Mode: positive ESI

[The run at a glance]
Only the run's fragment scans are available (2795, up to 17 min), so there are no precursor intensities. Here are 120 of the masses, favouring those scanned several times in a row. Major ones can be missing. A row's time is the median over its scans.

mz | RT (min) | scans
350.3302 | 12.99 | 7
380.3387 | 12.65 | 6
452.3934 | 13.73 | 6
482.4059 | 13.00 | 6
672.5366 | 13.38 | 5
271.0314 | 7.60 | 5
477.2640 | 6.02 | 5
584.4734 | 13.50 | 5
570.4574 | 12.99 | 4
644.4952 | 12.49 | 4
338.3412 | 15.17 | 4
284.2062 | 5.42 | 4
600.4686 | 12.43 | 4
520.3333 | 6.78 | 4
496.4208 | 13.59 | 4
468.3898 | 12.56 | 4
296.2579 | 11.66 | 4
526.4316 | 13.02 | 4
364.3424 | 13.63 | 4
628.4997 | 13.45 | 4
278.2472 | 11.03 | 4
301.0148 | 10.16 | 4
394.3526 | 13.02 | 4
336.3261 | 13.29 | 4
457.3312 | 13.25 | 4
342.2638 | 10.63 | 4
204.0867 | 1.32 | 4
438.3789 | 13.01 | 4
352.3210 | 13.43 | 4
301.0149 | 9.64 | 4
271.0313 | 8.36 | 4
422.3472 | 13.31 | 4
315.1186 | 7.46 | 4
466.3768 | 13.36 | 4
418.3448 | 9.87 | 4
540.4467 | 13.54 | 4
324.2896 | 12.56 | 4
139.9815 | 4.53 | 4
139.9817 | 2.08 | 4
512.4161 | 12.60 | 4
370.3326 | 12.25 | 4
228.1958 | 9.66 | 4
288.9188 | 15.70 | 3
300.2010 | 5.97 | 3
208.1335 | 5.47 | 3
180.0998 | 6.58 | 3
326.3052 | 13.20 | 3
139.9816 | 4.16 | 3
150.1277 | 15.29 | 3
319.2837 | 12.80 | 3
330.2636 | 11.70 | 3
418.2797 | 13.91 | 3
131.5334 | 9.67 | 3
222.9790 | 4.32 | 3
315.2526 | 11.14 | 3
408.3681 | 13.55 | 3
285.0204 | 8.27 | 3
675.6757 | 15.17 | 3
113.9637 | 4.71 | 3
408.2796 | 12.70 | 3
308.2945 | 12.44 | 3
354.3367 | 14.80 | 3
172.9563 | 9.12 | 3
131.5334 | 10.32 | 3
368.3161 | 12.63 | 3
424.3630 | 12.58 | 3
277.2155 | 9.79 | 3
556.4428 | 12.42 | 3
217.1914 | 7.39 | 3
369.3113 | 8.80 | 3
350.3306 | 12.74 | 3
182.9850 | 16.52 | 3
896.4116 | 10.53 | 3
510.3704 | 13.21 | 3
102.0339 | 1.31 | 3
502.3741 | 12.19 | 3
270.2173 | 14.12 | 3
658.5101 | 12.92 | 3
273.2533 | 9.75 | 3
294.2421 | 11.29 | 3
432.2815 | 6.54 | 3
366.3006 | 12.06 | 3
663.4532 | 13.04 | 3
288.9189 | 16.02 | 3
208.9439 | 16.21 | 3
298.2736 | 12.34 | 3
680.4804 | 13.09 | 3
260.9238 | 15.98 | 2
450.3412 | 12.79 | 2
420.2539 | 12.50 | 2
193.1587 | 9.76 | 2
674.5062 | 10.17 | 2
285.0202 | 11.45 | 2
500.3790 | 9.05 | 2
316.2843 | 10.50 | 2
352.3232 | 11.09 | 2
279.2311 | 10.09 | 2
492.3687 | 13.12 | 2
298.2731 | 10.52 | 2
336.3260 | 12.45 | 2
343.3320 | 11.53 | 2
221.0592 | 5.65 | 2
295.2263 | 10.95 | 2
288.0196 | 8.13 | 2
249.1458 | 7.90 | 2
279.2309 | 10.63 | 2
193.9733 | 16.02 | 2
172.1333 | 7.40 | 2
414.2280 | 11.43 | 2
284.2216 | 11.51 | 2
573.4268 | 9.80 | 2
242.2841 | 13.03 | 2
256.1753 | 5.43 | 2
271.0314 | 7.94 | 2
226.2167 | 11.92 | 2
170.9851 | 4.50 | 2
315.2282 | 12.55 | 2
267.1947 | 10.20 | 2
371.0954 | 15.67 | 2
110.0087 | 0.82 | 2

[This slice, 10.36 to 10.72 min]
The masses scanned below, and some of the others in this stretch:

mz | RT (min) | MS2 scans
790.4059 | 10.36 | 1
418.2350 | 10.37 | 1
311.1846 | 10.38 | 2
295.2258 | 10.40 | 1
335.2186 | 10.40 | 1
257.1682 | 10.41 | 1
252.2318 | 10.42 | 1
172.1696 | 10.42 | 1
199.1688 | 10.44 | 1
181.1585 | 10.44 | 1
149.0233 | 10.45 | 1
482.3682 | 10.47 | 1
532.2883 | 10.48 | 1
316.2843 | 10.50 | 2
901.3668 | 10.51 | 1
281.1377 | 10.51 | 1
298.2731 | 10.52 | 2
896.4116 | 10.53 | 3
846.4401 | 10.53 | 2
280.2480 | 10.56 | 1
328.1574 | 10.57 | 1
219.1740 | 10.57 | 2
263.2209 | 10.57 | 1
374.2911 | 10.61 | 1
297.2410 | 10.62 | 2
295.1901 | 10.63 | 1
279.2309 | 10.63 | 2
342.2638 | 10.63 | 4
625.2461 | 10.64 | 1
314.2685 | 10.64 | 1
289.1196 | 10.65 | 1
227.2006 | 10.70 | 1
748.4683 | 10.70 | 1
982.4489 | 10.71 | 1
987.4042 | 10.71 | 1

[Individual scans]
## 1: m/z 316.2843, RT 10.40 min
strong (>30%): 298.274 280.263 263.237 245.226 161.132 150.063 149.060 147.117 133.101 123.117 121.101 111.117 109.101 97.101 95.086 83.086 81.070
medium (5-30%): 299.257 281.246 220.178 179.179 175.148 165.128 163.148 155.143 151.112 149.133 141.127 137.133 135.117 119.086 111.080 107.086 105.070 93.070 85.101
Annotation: Composition C18H38NO3+; not identified further.
Annotated peaks:
81.070 C6H9+
83.086 C6H11+
85.101 C6H13+
93.070 C7H9+
95.086 C7H11+
97.101 C7H13+
105.070 C8H9+
107.086 C8H11+
109.101 C8H13+
111.080 C7H11O+
111.117 C8H15+
119.086 C9H11+
121.101 C9H13+
123.117 C9H15+
133.101 C10H13+
135.117 C10H15+
137.133 C10H17+
141.127 C9H17O+
147.117 C11H15+
149.133 C11H17+
151.112 C10H15O+
155.143 C10H19O+
161.132 C12H17+
163.148 C12H19+
165.128 C11H17O+
245.226 C18H29+
263.237 C18H31O+
280.263 C18H34NO+
281.246 C18H33O2+
298.274 C18H36NO2+
299.257 C18H35O3+

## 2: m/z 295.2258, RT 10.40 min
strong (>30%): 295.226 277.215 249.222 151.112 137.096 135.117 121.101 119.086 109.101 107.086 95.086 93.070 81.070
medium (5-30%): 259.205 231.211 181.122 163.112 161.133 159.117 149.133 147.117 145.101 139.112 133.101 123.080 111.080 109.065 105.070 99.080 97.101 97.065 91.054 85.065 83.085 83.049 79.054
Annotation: Composition C18H31O3+; not identified further.
Annotated peaks:
79.054 C6H7+
81.070 C6H9+
83.049 C5H7O+
83.085 C6H11+
85.065 C5H9O+
91.054 C7H7+
93.070 C7H9+
95.086 C7H11+
97.065 C6H9O+
97.101 C7H13+
99.080 C6H11O+
105.070 C8H9+
107.086 C8H11+
109.065 C7H9O+
109.101 C8H13+
111.080 C7H11O+
119.086 C9H11+
121.101 C9H13+
123.080 C8H11O+
133.101 C10H13+
135.117 C10H15+
137.096 C9H13O+
139.112 C9H15O+
145.101 C11H13+
147.117 C11H15+
149.133 C11H17+
151.112 C10H15O+
159.117 C12H15+
161.133 C12H17+
163.112 C11H15O+
181.122 C11H17O2+
231.211 C17H27+
249.222 C17H29O+
259.205 C18H27O+
277.215 C18H29O2+
295.226 C18H31O3+ precursor

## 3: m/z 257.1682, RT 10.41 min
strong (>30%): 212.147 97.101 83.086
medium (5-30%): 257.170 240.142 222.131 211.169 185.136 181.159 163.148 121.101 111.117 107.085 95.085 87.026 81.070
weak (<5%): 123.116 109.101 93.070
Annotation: Composition C13H25N2OS+; not identified further.
Annotated peaks:
81.070 C6H9+
83.086 C6H11+
87.026 C4H7S+
93.070 C7H9+
95.085 C7H11+
97.101 C7H13+
107.085 C8H11+
109.101 C8H13+
111.117 C8H15+
121.101 C9H13+
123.116 C9H15+
163.148 C12H19+
181.159 C12H21O+
185.136 C11H21S+
212.147 C12H22NS+
222.131 C13H20NS+
240.142 C13H22NOS+
257.170 C13H25N2OS+ precursor

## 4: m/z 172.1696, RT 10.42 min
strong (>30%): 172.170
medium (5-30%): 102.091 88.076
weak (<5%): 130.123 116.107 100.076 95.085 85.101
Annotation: C10H22NO+; most likely C10H21NO as [M+H]+. No structure assigned.
Annotated peaks:
85.101 C6H13+
88.076 C4H10NO+
102.091 C5H12NO+
116.107 C6H14NO+
172.170 C10H22NO+ precursor
Chance of each structure for C10H21NO [M+H]+:
Decanamide, CCCCCCCCCC(N)=O: 0.20
other: 0.80

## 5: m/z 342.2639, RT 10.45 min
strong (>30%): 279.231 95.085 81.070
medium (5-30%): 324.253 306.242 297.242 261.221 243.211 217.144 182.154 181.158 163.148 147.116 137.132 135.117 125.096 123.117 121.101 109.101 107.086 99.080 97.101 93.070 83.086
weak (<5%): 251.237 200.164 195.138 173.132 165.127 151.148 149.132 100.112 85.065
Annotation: Composition C19H36NO4+; not identified further.
Annotated peaks:
81.070 C6H9+
83.086 C6H11+
93.070 C7H9+
95.085 C7H11+
97.101 C7H13+
99.080 C6H11O+
107.086 C8H11+
109.101 C8H13+
121.101 C9H13+
123.117 C9H15+
125.096 C8H13O+
135.117 C10H15+
137.132 C10H17+
147.116 C11H15+
149.132 C11H17+
163.148 C12H19+
165.127 C11H17O+
173.132 C13H17+
181.158 C12H21O+
182.154 C11H20NO+
217.144 C11H21O4+
243.211 C18H27+
251.237 C17H31O+
261.221 C18H29O+
279.231 C18H31O2+
297.242 C18H33O3+
306.242 C19H32NO2+
324.253 C19H34NO3+

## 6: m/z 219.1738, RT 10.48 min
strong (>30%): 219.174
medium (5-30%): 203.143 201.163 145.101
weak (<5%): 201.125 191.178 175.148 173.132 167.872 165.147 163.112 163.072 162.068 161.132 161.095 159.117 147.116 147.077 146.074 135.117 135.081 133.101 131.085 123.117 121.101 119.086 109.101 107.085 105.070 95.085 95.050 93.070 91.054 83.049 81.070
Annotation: Composition C15H23O+; not identified further.
Annotated peaks:
81.070 C6H9+
83.049 C5H7O+
91.054 C7H7+
93.070 C7H9+
95.050 C6H7O+
95.085 C7H11+
105.070 C8H9+
107.085 C8H11+
109.101 C8H13+
119.086 C9H11+
121.101 C9H13+
123.117 C9H15+
131.085 C10H11+
133.101 C10H13+
135.081 C9H11O+
135.117 C10H15+
145.101 C11H13+
147.116 C11H15+
159.117 C12H15+
161.132 C12H17+
163.112 C11H15O+
173.132 C13H17+
175.148 C13H19+
191.178 C14H23+
201.163 C15H21+
203.143 C14H19O+
219.174 C15H23O+ precursor

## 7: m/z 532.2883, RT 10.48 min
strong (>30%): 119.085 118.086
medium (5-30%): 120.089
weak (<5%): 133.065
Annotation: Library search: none. No formula scored well. By mass alone: 119.085 C9H11+, 118.086 C5H12NO2+.

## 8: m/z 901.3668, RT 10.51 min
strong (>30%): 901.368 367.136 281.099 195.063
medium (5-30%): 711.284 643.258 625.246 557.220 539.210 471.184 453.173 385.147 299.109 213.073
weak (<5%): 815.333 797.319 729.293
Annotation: Likely CC(O)CC(=O)OC(C)CC(=O)OC(C)CC(=O)OC(C)CC(=O)OC(C)CC(=O)OC(C)CC(=O)OC(C)CC(=O)OC(C)CC(=O)OC(C)CC(=O)OC(C)CC(=O)O (C40H62O21, [M+Na]+). Likely class: Carboxylic acids and derivatives.
Annotated peaks:
195.063 C8H12NaO4+
213.073 C8H14NaO5+
281.099 C12H18NaO6+
299.109 C12H20NaO7+
367.136 C16H24NaO8+
385.147 C16H26NaO9+
453.173 C20H30NaO10+
901.368 C40H62NaO21+ precursor
Chance of each structure for C40H62O21 [M+Na]+:
CC(O)CC(=O)OC(C)CC(=O)OC(C)CC(=O)OC(C)CC(=O)OC(C)CC(=O)OC(C)CC(=O)OC(C)CC(=O)OC(C)CC(=O)OC(C)CC(=O)OC(C)CC(=O)O: 0.77
other: 0.23

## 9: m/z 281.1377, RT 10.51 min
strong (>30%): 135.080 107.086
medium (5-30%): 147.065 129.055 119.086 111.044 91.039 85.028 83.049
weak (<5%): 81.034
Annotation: Composition C15H21O5+; not identified further.
Annotated peaks:
81.034 C5H5O+
83.049 C5H7O+
85.028 C4H5O2+
91.039 C3H7O3+
107.086 C8H11+
111.044 C6H7O2+
119.086 C9H11+
129.055 C6H9O3+
135.080 C9H11O+
147.065 C6H11O4+
Chance of each structure for C15H22O6 [M+H-H2O]+:
Cc1ccc(C2OC(CO)C(O)C(C(O)CO)O2)cc1C: 0.09
Cc1ccc(C2OCC(O)C(C(O)C(O)CO)O2)c(C)c1: 0.05
other: 0.86

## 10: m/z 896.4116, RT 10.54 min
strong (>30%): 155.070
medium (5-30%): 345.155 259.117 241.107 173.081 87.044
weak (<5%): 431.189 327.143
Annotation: Comes out with scan 8, and the two masses fit one molecule, C40H62O21, as [M+Na]+ there and [M+NH4]+ here. Likely CC(O)CC(=O)OC(C)CC(=O)OC(C)CC(=O)OC(C)CC(=O)OC(C)CC(=O)OC(C)CC(=O)OC(C)CC(=O)OC(C)CC(=O)OC(C)CC(=O)OC(C)CC(=O)O (C40H62O21, [M+NH4]+). Likely class: Carboxylic acids and derivatives.
Annotated peaks:
87.044 C4H7O2+
155.070 C8H11O3+
173.081 C8H13O4+
241.107 C12H17O5+
259.117 C12H19O6+
345.155 C16H25O8+
Chance of each structure for C40H62O21 [M+NH4]+:
CC(O)CC(=O)OC(C)CC(=O)OC(C)CC(=O)OC(C)CC(=O)OC(C)CC(=O)OC(C)CC(=O)OC(C)CC(=O)OC(C)CC(=O)OC(C)CC(=O)OC(C)CC(=O)O: 0.72
other: 0.28

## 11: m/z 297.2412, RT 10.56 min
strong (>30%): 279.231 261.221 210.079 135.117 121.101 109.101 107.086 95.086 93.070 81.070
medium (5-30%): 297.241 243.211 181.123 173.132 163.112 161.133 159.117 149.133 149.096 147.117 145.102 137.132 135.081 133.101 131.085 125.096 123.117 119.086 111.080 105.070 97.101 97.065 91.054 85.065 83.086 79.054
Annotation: Composition C18H33O3+; not identified further.
Annotated peaks:
79.054 C6H7+
81.070 C6H9+
83.086 C6H11+
85.065 C5H9O+
91.054 C7H7+
93.070 C7H9+
95.086 C7H11+
97.065 C6H9O+
97.101 C7H13+
105.070 C8H9+
107.086 C8H11+
109.101 C8H13+
111.080 C7H11O+
119.086 C9H11+
121.101 C9H13+
123.117 C9H15+
125.096 C8H13O+
131.085 C10H11+
133.101 C10H13+
135.081 C9H11O+
135.117 C10H15+
137.132 C10H17+
145.102 C11H13+
147.117 C11H15+
149.096 C10H13O+
149.133 C11H17+
159.117 C12H15+
161.133 C12H17+
163.112 C11H15O+
181.123 C11H17O2+
243.211 C18H27+
261.221 C18H29O+
279.231 C18H31O2+
297.241 C18H33O3+ precursor

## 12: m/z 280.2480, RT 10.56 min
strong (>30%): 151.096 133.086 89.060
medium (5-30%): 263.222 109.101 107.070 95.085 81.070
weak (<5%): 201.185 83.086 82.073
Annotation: Tentatively 2-[2-(2-octoxyethoxy)ethoxy]ethanol, CCCCCCCCOCCOCCOCCO or a related isomer (C14H30O4, [M+NH4]+). Likely class: Organooxygen compounds.
Annotated peaks:
81.070 C6H9+
95.085 C7H11+
107.070 C4H11O3+
109.101 C8H13+
151.096 C6H15O4+
201.185 C12H25O2+
263.222 C14H31O4+
Chance of each structure for C14H30O4 [M+NH4]+:
2-[2-(2-octoxyethoxy)ethoxy]ethanol, CCCCCCCCOCCOCCOCCO: 0.43
other: 0.57

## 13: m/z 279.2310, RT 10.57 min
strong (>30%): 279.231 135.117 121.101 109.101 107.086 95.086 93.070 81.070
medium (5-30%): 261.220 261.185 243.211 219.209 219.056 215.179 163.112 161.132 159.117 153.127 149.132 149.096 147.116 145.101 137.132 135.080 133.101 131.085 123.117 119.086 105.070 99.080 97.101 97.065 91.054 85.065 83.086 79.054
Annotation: Composition C18H31O2+; not identified further. Likely class: Fatty Acyls.
Annotated peaks:
79.054 C6H7+
81.070 C6H9+
83.086 C6H11+
85.065 C5H9O+
91.054 C7H7+
93.070 C7H9+
95.086 C7H11+
97.065 C6H9O+
97.101 C7H13+
99.080 C6H11O+
105.070 C8H9+
107.086 C8H11+
109.101 C8H13+
119.086 C9H11+
121.101 C9H13+
123.117 C9H15+
131.085 C10H11+
133.101 C10H13+
135.080 C9H11O+
135.117 C10H15+
137.132 C10H17+
145.101 C11H13+
147.116 C11H15+
149.096 C10H13O+
149.132 C11H17+
153.127 C10H17O+
161.132 C12H17+
163.112 C11H15O+
215.179 C16H23+
243.211 C18H27+
261.220 C18H29O+
279.231 C18H31O2+ precursor

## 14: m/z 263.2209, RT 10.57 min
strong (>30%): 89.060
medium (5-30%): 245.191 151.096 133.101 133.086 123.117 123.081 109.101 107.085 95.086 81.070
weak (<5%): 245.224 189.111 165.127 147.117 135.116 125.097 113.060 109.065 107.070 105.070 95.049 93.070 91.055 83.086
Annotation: Elutes with scan 12, and the two masses fit one molecule, C14H30O4, as [M+NH4]+ there and [M+H]+ here. Likely 2-[2-(2-octoxyethoxy)ethoxy]ethanol, CCCCCCCCOCCOCCOCCO (C14H30O4, [M+H]+). Likely class: Organooxygen compounds.
Annotated peaks:
81.070 C6H9+
95.086 C7H11+
107.085 C8H11+
109.101 C8H13+
123.081 C8H11O+
123.117 C9H15+
133.101 C10H13+
135.116 C10H15+
147.117 C11H15+
151.096 C6H15O4+
Chance of each structure for C14H30O4 [M+H]+:
2-[2-(2-octoxyethoxy)ethoxy]ethanol, CCCCCCCCOCCOCCOCCO: 0.72
2-[2-[2-(2-ethylhexoxy)ethoxy]ethoxy]ethanol, CCCCC(CC)COCCOCCOCCO: 0.03
other: 0.25

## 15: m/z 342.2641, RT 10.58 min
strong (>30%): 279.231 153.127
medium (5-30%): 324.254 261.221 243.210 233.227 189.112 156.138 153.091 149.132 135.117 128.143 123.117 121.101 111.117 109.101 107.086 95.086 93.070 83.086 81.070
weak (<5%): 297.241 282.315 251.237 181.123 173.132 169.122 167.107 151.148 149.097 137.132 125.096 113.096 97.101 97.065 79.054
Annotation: Composition C19H36NO4+; not identified further.
Annotated peaks:
81.070 C6H9+
83.086 C6H11+
93.070 C7H9+
95.086 C7H11+
97.101 C7H13+
107.086 C8H11+
109.101 C8H13+
111.117 C8H15+
121.101 C9H13+
123.117 C9H15+
128.143 C8H18N+
135.117 C10H15+
137.132 C10H17+
149.132 C11H17+
153.091 C9H13O2+
153.127 C10H17O+
156.138 C9H18NO+
189.112 C9H17O4+
233.227 C17H29+
243.210 C18H27+
251.237 C17H31O+
261.221 C18H29O+
279.231 C18H31O2+
297.241 C18H33O3+
324.254 C19H34NO3+

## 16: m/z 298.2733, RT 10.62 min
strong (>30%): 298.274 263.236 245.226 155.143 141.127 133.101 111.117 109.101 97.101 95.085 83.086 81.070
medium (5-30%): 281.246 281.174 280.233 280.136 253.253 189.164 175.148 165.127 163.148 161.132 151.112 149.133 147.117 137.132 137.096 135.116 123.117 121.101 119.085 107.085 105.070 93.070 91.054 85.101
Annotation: Composition C18H36NO2+; not identified further. Likely class: Fatty Acyls.
Annotated peaks:
81.070 C6H9+
83.086 C6H11+
85.101 C6H13+
91.054 C7H7+
93.070 C7H9+
95.085 C7H11+
97.101 C7H13+
105.070 C8H9+
107.085 C8H11+
109.101 C8H13+
111.117 C8H15+
119.085 C9H11+
121.101 C9H13+
123.117 C9H15+
133.101 C10H13+
135.116 C10H15+
137.096 C9H13O+
137.132 C10H17+
141.127 C9H17O+
147.117 C11H15+
149.133 C11H17+
151.112 C10H15O+
155.143 C10H19O+
161.132 C12H17+
163.148 C12H19+
245.226 C18H29+
253.253 C17H33O+
263.236 C18H31O+
281.246 C18H33O2+
298.274 C18H36NO2+ precursor

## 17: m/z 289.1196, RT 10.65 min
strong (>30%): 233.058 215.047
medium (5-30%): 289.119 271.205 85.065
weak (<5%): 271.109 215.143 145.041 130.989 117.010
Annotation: Best ion formula, uncertain: C15H22KO3+. Another ion of the same compound would help confirm this.
Annotated peaks:
85.065 C5H9O+
145.041 C8H10K+
215.047 C11H12KO2+
233.058 C11H14KO3+
271.109 C15H20KO2+
289.119 C15H22KO3+ precursor

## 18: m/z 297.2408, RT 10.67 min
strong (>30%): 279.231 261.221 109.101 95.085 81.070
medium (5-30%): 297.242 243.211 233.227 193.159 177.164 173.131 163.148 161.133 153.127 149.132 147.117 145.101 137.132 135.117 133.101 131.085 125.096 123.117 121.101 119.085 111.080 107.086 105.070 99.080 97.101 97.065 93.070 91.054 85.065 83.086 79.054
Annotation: Composition C18H33O3+; not identified further.
Annotated peaks:
79.054 C6H7+
81.070 C6H9+
83.086 C6H11+
85.065 C5H9O+
91.054 C7H7+
93.070 C7H9+
95.085 C7H11+
97.065 C6H9O+
97.101 C7H13+
99.080 C6H11O+
105.070 C8H9+
107.086 C8H11+
109.101 C8H13+
111.080 C7H11O+
119.085 C9H11+
121.101 C9H13+
123.117 C9H15+
125.096 C8H13O+
131.085 C10H11+
133.101 C10H13+
135.117 C10H15+
137.132 C10H17+
145.101 C11H13+
147.117 C11H15+
149.132 C11H17+
153.127 C10H17O+
161.133 C12H17+
163.148 C12H19+
177.164 C13H21+
193.159 C13H21O+
233.227 C17H29+
243.211 C18H27+
261.221 C18H29O+
279.231 C18H31O2+
297.242 C18H33O3+ precursor

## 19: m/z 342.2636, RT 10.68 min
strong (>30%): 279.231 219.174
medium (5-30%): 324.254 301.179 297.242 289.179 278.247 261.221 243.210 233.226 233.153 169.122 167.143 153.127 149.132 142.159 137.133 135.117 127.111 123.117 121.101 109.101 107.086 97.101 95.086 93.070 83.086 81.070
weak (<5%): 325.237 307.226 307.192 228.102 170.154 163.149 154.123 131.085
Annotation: Composition C19H36NO4+; not identified further.
Annotated peaks:
81.070 C6H9+
83.086 C6H11+
93.070 C7H9+
95.086 C7H11+
97.101 C7H13+
107.086 C8H11+
109.101 C8H13+
121.101 C9H13+
123.117 C9H15+
127.111 C8H15O+
135.117 C10H15+
137.133 C10H17+
149.132 C11H17+
153.127 C10H17O+
154.123 C9H16NO+
163.149 C12H19+
167.143 C11H19O+
169.122 C10H17O2+
170.154 C10H20NO+
233.226 C17H29+
243.210 C18H27+
261.221 C18H29O+
278.247 C18H32NO+
279.231 C18H31O2+
297.242 C18H33O3+
307.226 C19H31O3+
324.254 C19H34NO3+
325.237 C19H33O4+

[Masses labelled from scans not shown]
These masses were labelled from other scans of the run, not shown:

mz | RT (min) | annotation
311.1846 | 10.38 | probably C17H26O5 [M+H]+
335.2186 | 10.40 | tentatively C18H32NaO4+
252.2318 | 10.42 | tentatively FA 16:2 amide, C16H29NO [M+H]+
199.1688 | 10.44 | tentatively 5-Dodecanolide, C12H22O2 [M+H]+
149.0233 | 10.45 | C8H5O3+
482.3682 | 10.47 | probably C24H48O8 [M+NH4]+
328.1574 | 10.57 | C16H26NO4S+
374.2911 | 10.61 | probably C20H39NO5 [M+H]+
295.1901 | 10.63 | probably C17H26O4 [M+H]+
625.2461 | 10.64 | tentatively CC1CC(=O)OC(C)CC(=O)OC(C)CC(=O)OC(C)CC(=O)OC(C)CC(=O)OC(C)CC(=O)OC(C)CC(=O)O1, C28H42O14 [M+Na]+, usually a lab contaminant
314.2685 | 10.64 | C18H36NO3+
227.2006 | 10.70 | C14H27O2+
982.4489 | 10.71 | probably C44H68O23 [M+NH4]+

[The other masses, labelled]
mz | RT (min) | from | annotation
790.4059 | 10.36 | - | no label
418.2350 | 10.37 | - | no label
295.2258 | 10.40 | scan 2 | C18H31O3+
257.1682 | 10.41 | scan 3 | C13H25N2OS+
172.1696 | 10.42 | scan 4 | probably C10H21NO [M+H]+
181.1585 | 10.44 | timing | probably [M+H-H2O]+ of the molecule that gives 199.1688 (tentatively 5-Dodecanolide)
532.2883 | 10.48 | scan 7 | no label
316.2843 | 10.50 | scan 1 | C18H38NO3+
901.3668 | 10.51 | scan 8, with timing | probably [M+Na]+ of the molecule that gives 896.4116 (C40H62O21)
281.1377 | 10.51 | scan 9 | C15H21O5+
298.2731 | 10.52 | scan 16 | C18H36NO2+
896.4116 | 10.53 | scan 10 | likely CC(O)CC(=O)OC(C)CC(=O)OC(C)CC(=O)OC(C)CC(=O)OC(C)CC(=O)OC(C)CC(=O)OC(C)CC(=O)OC(C)CC(=O)OC(C)CC(=O)OC(C)CC(=O)O, C40H62O21 [M+NH4]+
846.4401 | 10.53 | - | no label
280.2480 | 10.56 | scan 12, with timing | probably [M+NH4]+ of the molecule that gives 263.2209 (likely 2-[2-(2-octoxyethoxy)ethoxy]ethanol), usually a lab contaminant
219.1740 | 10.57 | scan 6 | C15H23O+
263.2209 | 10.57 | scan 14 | likely 2-[2-(2-octoxyethoxy)ethoxy]ethanol, C14H30O4 [M+H]+, usually a lab contaminant
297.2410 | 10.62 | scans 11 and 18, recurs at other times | C18H33O3+ (perhaps background, or a peak's tail)
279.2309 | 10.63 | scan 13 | C18H31O2+
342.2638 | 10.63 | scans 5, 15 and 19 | C19H36NO4+
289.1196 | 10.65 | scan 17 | tentatively C15H22KO3+
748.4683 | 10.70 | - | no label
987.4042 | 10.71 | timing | probably [M+Na]+ of the molecule that gives 982.4489 (C44H68O23)

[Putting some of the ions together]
- At 10.44 min, 2 masses probably come from one molecule, tentatively 5-Dodecanolide (C12H22O2): 199.1688 [M+H]+ and 181.1585 [M+H-H2O]+.
- At 10.53 min, 2 masses probably come from one molecule, likely CC(O)CC(=O)OC(C)CC(=O)OC(C)CC(=O)OC(C)CC(=O)OC(C)CC(=O)OC(C)CC(=O)OC(C)CC(=O)OC(C)CC(=O)OC(C)CC(=O)OC(C)CC(=O)O (C40H62O21): 896.4116 [M+NH4]+ and 901.3668 [M+Na]+.
- At 10.57 min, 2 masses probably come from one molecule, likely 2-[2-(2-octoxyethoxy)ethoxy]ethanol (C14H30O4), usually a lab contaminant: 263.2209 [M+H]+ and 280.2480 [M+NH4]+.
- At 10.71 min, 2 masses probably come from one molecule, C44H68O23: 982.4489 [M+NH4]+ and 987.4042 [M+Na]+.